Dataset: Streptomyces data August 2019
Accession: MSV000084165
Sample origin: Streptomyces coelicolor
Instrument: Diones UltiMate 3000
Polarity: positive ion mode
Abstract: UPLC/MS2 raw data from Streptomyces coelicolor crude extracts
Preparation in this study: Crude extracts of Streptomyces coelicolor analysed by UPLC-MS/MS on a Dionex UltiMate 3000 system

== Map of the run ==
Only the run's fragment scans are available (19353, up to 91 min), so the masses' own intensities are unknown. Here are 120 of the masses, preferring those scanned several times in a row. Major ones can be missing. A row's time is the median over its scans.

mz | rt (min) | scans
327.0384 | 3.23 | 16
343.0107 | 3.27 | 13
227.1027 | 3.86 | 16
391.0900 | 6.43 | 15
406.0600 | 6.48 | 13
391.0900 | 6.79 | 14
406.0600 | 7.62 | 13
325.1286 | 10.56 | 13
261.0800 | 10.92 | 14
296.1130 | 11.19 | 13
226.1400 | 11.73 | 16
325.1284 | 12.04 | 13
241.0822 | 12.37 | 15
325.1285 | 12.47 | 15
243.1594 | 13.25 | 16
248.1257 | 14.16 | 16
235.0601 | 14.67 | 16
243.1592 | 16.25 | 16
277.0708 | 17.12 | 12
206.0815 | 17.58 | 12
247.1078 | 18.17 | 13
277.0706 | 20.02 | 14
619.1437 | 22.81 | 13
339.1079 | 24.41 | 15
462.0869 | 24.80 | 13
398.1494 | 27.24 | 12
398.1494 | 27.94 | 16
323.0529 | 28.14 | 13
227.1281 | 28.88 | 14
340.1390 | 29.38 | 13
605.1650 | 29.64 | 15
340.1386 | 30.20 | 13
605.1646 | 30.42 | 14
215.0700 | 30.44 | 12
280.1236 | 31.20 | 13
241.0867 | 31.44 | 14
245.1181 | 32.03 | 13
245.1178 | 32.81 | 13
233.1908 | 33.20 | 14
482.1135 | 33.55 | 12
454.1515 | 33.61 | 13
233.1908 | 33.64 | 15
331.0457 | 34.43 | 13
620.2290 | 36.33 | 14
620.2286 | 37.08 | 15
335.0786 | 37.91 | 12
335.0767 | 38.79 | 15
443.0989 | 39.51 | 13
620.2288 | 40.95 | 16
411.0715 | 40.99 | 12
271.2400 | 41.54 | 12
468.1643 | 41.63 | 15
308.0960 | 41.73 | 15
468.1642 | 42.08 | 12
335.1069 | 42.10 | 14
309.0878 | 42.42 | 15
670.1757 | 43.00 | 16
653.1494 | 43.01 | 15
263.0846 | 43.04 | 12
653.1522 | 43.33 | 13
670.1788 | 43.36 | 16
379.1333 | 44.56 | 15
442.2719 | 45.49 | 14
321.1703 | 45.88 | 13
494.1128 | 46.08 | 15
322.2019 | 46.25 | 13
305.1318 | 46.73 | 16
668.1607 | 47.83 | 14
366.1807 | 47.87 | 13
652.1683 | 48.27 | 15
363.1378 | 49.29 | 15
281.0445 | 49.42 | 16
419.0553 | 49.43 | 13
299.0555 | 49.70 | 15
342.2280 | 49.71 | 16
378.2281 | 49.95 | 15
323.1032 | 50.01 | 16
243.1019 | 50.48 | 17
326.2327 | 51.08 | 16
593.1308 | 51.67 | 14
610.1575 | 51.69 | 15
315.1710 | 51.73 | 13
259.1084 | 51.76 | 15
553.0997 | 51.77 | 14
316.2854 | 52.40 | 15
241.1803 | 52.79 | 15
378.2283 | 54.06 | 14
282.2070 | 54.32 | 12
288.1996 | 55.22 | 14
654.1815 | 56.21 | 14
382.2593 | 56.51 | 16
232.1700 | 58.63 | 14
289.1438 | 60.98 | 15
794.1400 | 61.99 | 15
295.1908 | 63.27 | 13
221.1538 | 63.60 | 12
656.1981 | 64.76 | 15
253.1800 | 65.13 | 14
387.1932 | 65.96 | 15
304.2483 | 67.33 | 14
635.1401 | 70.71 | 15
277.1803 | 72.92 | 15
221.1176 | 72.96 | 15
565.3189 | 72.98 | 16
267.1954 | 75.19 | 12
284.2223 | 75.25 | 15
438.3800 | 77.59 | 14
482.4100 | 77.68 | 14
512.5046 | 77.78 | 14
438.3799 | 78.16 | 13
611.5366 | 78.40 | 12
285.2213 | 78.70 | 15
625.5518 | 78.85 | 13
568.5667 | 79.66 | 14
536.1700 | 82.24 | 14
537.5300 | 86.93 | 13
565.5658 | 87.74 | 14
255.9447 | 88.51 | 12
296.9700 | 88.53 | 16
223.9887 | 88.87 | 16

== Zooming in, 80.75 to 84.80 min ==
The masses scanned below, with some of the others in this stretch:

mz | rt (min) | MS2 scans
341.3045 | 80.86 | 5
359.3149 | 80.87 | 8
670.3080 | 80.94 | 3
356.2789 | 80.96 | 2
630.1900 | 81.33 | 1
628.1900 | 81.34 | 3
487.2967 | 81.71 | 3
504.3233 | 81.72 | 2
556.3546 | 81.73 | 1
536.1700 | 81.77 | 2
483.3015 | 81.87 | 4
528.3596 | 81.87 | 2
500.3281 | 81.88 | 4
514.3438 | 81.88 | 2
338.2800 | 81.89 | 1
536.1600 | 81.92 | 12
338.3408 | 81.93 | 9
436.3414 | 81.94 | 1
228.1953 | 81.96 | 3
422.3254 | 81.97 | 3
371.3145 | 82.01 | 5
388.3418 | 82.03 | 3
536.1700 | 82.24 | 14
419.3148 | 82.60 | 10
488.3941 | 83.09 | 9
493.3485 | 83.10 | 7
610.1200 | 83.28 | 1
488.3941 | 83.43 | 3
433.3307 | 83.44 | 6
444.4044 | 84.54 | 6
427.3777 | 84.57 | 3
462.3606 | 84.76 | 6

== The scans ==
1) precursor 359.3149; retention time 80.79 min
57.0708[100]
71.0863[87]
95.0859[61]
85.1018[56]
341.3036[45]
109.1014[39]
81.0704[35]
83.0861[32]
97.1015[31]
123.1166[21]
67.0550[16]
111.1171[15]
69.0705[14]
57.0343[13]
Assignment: Peaks explained: 71.0863 C5H11+, 57.0708 C4H9+. Lipid MG 18:0 (C21H42O4, [M+H]+), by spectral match. The spectrum gives chain length, not branching or attachment site. Compound class: monoacylglycerol.

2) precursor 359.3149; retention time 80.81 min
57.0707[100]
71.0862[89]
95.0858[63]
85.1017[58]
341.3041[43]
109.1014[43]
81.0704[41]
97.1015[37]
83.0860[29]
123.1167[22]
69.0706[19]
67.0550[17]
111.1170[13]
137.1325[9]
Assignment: Fragments: 95.0858 C7H11+, 85.1017 C6H13+, 71.0862 C5H11+, 57.0707 C4H9+. [M+H]+ of MG 18:0, C21H42O4; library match, given at the level the spectrum supports. Branching and the place of the chain on the backbone are not determined. Belongs to monoacylglycerol.

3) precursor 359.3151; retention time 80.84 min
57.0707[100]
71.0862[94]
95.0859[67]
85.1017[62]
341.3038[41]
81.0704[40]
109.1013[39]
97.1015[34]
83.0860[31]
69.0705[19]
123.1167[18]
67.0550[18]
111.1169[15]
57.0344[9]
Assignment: Fragment formulas: 71.0862 C5H11+, 57.0707 C4H9+. Lipid MG 18:0 (C21H42O4, [M+H]+), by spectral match. Compound class: monoacylglycerol.

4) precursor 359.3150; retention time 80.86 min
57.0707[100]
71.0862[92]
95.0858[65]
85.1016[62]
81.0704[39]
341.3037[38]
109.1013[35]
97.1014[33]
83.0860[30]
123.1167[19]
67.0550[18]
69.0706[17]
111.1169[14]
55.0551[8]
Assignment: Assigned ions: 95.0858 C7H11+, 71.0862 C5H11+, 57.0707 C4H9+. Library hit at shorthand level: MG 18:0 | C21H42O4 | [M+H]+. Compound class: monoacylglycerol.

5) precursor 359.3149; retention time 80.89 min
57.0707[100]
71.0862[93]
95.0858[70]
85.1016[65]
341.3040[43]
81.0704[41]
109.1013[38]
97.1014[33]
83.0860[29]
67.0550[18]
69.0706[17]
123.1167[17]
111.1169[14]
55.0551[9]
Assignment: Fragment formulas: 95.0858 C7H11+, 85.1016 C6H13+, 71.0862 C5H11+, 57.0707 C4H9+. [M+H]+ of MG 18:0, C21H42O4; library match, given at the level the spectrum supports. (monoacylglycerol)

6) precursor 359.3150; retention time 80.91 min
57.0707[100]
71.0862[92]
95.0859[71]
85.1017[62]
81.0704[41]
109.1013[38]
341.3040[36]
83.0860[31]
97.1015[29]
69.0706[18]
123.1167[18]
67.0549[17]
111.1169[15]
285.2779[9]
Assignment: Assigned product ions: 95.0859 C7H11+, 71.0862 C5H11+, 57.0707 C4H9+. C21H42O4, seen as [M+H]+: MG 18:0. Branching and the place of the chain on the backbone are not determined. Belongs to monoacylglycerol.

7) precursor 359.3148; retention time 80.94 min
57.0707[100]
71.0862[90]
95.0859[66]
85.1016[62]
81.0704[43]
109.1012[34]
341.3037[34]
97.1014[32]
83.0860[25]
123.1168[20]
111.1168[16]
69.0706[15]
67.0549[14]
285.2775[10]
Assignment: Peaks explained: 71.0862 C5H11+, 57.0707 C4H9+. Lipid MG 18:0 (C21H42O4, [M+H]+), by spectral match. (monoacylglycerol)

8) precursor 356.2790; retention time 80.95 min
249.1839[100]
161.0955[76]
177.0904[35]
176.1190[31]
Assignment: Assigned product ions: 177.0904 C11H13O2+, 161.0955 C11H13O+. Best ion formula, uncertain: C20H38NO4+.

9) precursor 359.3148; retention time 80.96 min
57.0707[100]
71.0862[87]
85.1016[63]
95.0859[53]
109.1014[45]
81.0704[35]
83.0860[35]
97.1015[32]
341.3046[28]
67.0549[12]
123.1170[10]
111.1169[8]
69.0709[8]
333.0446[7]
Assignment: Assigned product ions: 85.1016 C6H13+, 71.0862 C5H11+, 57.0707 C4H9+. Lipid MG 18:0 (C21H42O4, [M+H]+), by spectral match. The spectrum gives chain length, not branching or attachment site. Compound class: monoacylglycerol.

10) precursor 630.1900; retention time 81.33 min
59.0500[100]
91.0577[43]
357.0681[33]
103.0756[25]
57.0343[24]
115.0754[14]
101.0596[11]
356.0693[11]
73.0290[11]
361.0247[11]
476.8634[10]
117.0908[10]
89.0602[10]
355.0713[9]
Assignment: Fragments with one fitting formula: 115.0754 C6H11O2+, 103.0756 C5H11O2+, 101.0596 C5H9O2+, 59.0500 C3H7O+, 57.0343 C3H5O+. No formula scored well. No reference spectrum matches.

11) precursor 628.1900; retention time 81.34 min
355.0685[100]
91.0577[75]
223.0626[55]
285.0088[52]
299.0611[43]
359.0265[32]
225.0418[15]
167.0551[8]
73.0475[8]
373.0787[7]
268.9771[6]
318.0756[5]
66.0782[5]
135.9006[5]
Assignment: Likely siloxane background ion.

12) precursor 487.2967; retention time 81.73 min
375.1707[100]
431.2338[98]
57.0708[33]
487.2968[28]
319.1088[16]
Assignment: Neutral losses: C4H8 to 431.2338. Fragments: 431.2338 C25H36O4P+, 375.1707 C21H28O4P+, 319.1088 C17H20O4P+, 57.0708 C4H9+. Ion C29H44O4P+, likely [M+H]+ of C29H43O4P; structure open. Likely class: Organic phosphoric acids and derivatives.
Possible structures for C29H43O4P [M+H]+ (probability): CC(C)(C)c1cc2c(c(C(C)(C)C)c1)OP(=O)(O)Oc1c(cc(C(C)(C)C)cc1C(C)(C)C)C2 (44%); CC(C)(C)c1ccc2c(C(C)(C)C)c1Cc1c(C(C)(C)C)ccc(c1C(C)(C)C)OP(=O)(O)O2 (4%); COP1(=O)Oc2c(cc(C(C)(C)C)cc2C(C)(C)C)-c2cc(C(C)(C)C)cc(C(C)(C)C)c2O1 (4%); CC(C)(C)c1cc2c(c(C(C)(C)C)c1)Cc1c(cc(C(C)(C)C)cc1C(C)(C)C)OP(=O)(O)O2 (4%); other (44%)

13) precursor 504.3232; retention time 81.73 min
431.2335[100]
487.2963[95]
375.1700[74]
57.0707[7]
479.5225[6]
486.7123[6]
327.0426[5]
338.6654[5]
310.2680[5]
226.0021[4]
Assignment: Elutes with scan 12, and the two masses fit one molecule, C29H43O4P, as [M+H]+ there and [M+NH4]+ here. The ion is then C29H47NO4P+.
Possible structures for C29H43O4P [M+NH4]+ (probability): CC(C)(C)c1cc2c(c(C(C)(C)C)c1)OP(=O)(O)Oc1c(cc(C(C)(C)C)cc1C(C)(C)C)C2 (42%); COP1(=O)Oc2c(cc(C(C)(C)C)cc2C(C)(C)C)-c2cc(C(C)(C)C)cc(C(C)(C)C)c2O1 (20%); other (38%)

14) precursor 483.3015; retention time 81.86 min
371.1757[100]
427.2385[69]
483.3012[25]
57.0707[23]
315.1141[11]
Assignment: Neutral losses: C4H8 to 427.2385. Fragment formulas: 427.2385 C26H36O3P+, 371.1757 C22H28O3P+. Ion C30H44O3P+, likely [M+H]+ of C30H43O3P; structure open. Likely class: Benzene and substituted derivatives.
Possible structures for C30H43O3P [M+H]+ (probability): CC(C)(C)c1cc2c(c(C(C)(C)C)c1)OP(C=O)Oc1c(cc(C(C)(C)C)cc1C(C)(C)C)C2 (21%); other (79%)

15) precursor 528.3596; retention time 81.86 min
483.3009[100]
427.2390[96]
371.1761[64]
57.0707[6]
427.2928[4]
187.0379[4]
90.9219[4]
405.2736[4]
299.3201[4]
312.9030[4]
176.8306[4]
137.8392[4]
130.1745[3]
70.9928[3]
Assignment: Neutral losses: C2H7N to 483.3009. Fragments with one fitting formula: 57.0707 C4H9+. No formula scored well. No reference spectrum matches.

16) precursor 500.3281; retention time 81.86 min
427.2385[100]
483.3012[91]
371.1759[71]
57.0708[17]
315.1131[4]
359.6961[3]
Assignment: Comes out with scan 14, and the two masses fit one molecule, C30H43O3P, as [M+H]+ there and [M+NH4]+ here. The ion is then C30H47NO3P+.

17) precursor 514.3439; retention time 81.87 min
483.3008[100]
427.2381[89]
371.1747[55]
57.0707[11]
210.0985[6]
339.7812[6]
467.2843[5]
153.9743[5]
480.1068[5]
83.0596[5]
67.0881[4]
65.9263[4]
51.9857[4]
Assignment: Neutral losses: CH5N to 483.3008. Fragments with one fitting formula: 57.0707 C4H9+. Candidate ion formulas, none certain: C33H44N3O2+ 0.18. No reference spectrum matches.

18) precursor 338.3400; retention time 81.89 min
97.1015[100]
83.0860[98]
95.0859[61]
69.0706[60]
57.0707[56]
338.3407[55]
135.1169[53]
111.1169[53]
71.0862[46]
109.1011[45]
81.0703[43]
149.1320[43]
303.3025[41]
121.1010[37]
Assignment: Peaks explained: 97.1015 C7H13+, 95.0859 C7H11+, 83.0860 C6H11+. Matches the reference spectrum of FA 22:1 amide: C22H43NO, ion [M+H]+. Compound class: fatty acid amide.

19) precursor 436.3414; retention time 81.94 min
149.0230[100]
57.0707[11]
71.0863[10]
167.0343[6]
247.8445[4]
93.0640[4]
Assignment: Fragments: 149.0230 C8H5O3+, 71.0863 C5H11+, 57.0707 C4H9+. Ion C26H46NO4+, likely [M+NH4]+ of C26H42O4; structure open. Likely class: Benzene and substituted derivatives.
Possible structures for C26H42O4 [M+NH4]+ (probability): Dinonyl phthalate, CCCCCCCCCOC(=O)c1ccccc1C(=O)OCCCCCCCCC (11%); Octyl decyl phthalate, CCCCCCCCCCOC(=O)c1ccccc1C(=O)OCCCCCCCC (5%); 1-O-heptyl 2-O-undecyl benzene-1,2-dicarboxylate, CCCCCCCCCCCOC(=O)c1ccccc1C(=O)OCCCCCCC (4%); bis(2-ethylheptyl) benzene-1,2-dicarboxylate, CCCCCC(CC)COC(=O)c1ccccc1C(=O)OCC(CC)CCCCC (3%); other (77%)

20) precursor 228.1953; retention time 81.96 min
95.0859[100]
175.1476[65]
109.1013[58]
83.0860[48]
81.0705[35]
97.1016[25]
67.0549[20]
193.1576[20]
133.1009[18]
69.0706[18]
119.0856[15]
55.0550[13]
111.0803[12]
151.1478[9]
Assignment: Fragment formulas: 175.1476 C13H19+, 109.1013 C8H13+, 95.0859 C7H11+, 83.0860 C6H11+. Composition C13H26NO2+; not identified further. Likely class: Fatty Acyls.

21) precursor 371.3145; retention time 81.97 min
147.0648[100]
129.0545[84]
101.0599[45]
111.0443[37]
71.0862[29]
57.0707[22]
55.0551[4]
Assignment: Assigned ions: 147.0648 C6H11O4+, 129.0545 C6H9O3+, 111.0443 C6H7O2+, 101.0599 C5H9O2+, 71.0862 C5H11+, 57.0707 C4H9+. Di(2-ethylhexyl) adipate, C22H42O4, [M+H]+, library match (level 2). SMILES CCCCC(CC)COC(=O)CCCCC(=O)OCC(CC)CCCC. Compound class: Fatty Acyls.

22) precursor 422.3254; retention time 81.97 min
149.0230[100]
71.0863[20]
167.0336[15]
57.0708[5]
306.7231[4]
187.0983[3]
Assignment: Fragments: 167.0336 C8H7O4+, 149.0230 C8H5O3+, 71.0863 C5H11+. Ion C25H44NO4+, likely [M+NH4]+ of C25H40O4; structure open. Likely class: Benzene and substituted derivatives.

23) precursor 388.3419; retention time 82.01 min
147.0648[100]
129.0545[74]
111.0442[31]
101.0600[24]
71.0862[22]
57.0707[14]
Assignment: Appears at about the same time as scan 21, and the two masses fit one molecule, C22H42O4, as [M+H]+ there and [M+NH4]+ here. The ion is then C22H46NO4+.

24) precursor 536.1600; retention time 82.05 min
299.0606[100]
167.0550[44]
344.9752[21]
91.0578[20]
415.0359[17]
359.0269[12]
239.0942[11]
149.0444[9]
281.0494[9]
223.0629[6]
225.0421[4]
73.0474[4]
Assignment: Likely siloxane background ion.

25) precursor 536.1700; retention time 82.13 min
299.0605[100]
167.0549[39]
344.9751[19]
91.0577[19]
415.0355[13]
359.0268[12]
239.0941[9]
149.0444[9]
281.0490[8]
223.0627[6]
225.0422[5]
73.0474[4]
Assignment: Likely siloxane background ion.

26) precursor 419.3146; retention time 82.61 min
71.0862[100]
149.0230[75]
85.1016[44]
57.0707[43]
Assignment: Candidate ion formulas, none certain: C26H43O4+ 0.68. Top candidate: [M+H]+ of C26H42O4. If C26H43O4+: peaks explained: 149.0230 C8H5O3+, 85.1016 C6H13+, 71.0862 C5H11+, 57.0707 C4H9+. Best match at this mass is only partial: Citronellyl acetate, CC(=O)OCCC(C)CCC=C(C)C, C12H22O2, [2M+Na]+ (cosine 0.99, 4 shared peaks).

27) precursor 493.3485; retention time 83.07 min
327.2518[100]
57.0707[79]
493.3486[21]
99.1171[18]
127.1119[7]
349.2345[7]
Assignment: Fragment formulas: 127.1119 C8H15O+, 99.1171 C7H15+, 57.0707 C4H9+. Best ion formula, uncertain: C27H50NaO6+.

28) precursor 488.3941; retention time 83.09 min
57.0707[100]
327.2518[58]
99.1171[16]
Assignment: Fragment formulas: 327.2518 C19H35O4+, 57.0707 C4H9+. Best ion formula, uncertain: C27H54NO6+.

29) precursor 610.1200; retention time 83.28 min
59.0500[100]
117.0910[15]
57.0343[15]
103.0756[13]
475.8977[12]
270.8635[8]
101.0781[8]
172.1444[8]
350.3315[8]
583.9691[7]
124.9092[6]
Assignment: Fragments with one fitting formula: 117.0910 C6H13O2+, 103.0756 C5H11O2+. No formula scored well. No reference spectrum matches.

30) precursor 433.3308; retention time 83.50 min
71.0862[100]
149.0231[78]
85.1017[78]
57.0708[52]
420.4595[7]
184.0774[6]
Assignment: Peaks explained: 149.0231 C8H5O3+, 85.1017 C6H13+, 71.0862 C5H11+. Ion C27H45O4+, likely [M+H]+ of C27H44O4; structure open. Likely class: Benzene and substituted derivatives.
Possible structures for C27H44O4 [M+H]+ (probability): CC(C)CCCCCCCOC(=O)c1ccccc1C(=O)OCCCCCCC(C)C (14%); 2-O-decyl 1-O-nonyl benzene-1,2-dicarboxylate, CCCCCCCCCCOC(=O)c1ccccc1C(=O)OCCCCCCCCC (9%); other (77%)

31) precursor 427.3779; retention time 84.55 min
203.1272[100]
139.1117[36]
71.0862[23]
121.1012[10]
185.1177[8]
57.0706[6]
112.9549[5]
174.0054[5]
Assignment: Assigned ions: 203.1272 C10H19O4+, 139.1117 C9H15O+, 71.0862 C5H11+. Ion C26H51O4+, likely [M+H]+ of C26H50O4; structure open. Likely class: Fatty Acyls.

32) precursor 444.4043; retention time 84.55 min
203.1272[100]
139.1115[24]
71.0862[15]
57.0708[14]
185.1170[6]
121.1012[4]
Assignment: Appears at about the same time as scan 31, and the two masses fit one molecule, C26H50O4, as [M+H]+ there and [M+NH4]+ here. So this ion is probably C26H54NO4+.
Possible structures for C26H50O4 [M+NH4]+ (probability): bis (2ethylhexyl) sebacate, CCCCC(CC)COC(=O)CCCCCCCCC(=O)OCC(CC)CCCC (22%); Dioctyl sebacate, CCCCCCCCOC(=O)CCCCCCCCC(=O)OCCCCCCCC (8%); other (70%)

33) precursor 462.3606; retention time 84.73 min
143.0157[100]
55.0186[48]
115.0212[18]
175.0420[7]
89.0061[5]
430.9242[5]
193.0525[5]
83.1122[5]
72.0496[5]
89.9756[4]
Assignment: Assigned ions: 143.0157 C6H7O2S+, 55.0186 C3H3O+. [M+NH4]+ of C25H48O4S; a weak lead is methyl 3-(3-octadecoxy-3-oxopropyl)sulfanylpropanoate, CCCCCCCCCCCCCCCCCCOC(=O)CCSCCC(=O)OC or something close to it.

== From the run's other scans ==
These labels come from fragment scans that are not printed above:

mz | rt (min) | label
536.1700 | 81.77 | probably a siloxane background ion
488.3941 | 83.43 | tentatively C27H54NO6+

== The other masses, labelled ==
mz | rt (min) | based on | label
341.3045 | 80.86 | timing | probably [M+H-H2O]+ of the molecule that gives 359.3149 (putatively MG 18:0)
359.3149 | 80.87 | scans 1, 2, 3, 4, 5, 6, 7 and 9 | putatively MG 18:0, C21H42O4 [M+H]+
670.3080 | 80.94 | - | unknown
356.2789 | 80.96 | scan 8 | tentatively C20H38NO4+
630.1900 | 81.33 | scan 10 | unknown
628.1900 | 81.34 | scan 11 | probably a siloxane background ion
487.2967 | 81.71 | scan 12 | probably C29H43O4P [M+H]+
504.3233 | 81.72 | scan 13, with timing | probably [M+NH4]+ of the molecule that gives 487.2967 (C29H43O4P)
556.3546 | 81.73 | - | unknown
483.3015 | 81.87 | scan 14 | probably C30H43O3P [M+H]+
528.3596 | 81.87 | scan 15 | unknown
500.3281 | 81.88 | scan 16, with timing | probably [M+NH4]+ of the molecule that gives 483.3015 (C30H43O3P)
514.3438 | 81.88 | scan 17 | unknown
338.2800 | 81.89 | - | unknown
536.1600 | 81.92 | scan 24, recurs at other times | probably a siloxane background ion (perhaps background, or a peak's tail)
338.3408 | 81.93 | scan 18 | putatively FA 22:1 amide, C22H43NO [M+H]+, usually a lab contaminant
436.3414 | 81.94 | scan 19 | probably C26H42O4 [M+NH4]+
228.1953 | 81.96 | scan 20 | C13H26NO2+
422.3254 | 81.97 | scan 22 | probably C25H40O4 [M+NH4]+
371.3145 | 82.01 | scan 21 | putatively Di(2-ethylhexyl) adipate, C22H42O4 [M+H]+, usually a lab contaminant
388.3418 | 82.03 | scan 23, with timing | probably [M+NH4]+ of the molecule that gives 371.3145 (putatively Di(2-ethylhexyl) adipate), usually a lab contaminant
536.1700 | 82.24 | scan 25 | probably a siloxane background ion
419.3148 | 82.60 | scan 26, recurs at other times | unknown (perhaps background, or a peak's tail)
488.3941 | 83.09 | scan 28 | tentatively C27H54NO6+
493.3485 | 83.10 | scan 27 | tentatively C27H50NaO6+
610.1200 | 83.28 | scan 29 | unknown
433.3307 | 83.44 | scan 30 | probably C27H44O4 [M+H]+
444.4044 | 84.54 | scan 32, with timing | probably [M+NH4]+ of the molecule that gives 427.3777 (C26H50O4)
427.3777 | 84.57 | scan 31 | probably C26H50O4 [M+H]+
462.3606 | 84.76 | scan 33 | tentatively methyl 3-(3-octadecoxy-3-oxopropyl)sulfanylpropanoate or an isomer, C25H48O4S [M+NH4]+, usually a lab contaminant

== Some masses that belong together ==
- At 80.87 min, 2 masses probably come from one molecule, putatively MG 18:0 (C21H42O4): 359.3149 [M+H]+ and 341.3045 [M+H-H2O]+.
- At 81.71 min, 2 masses probably come from one molecule, C29H43O4P: 487.2967 [M+H]+ and 504.3233 [M+NH4]+.
- At 81.87 min, 2 masses probably come from one molecule, C30H43O3P: 483.3015 [M+H]+ and 500.3281 [M+NH4]+.
- At 82.01 min, 2 masses probably come from one molecule, putatively Di(2-ethylhexyl) adipate (C22H42O4), usually a lab contaminant: 371.3145 [M+H]+ and 388.3418 [M+NH4]+.
- At 84.57 min, 2 masses probably come from one molecule, C26H50O4: 427.3777 [M+H]+ and 444.4044 [M+NH4]+.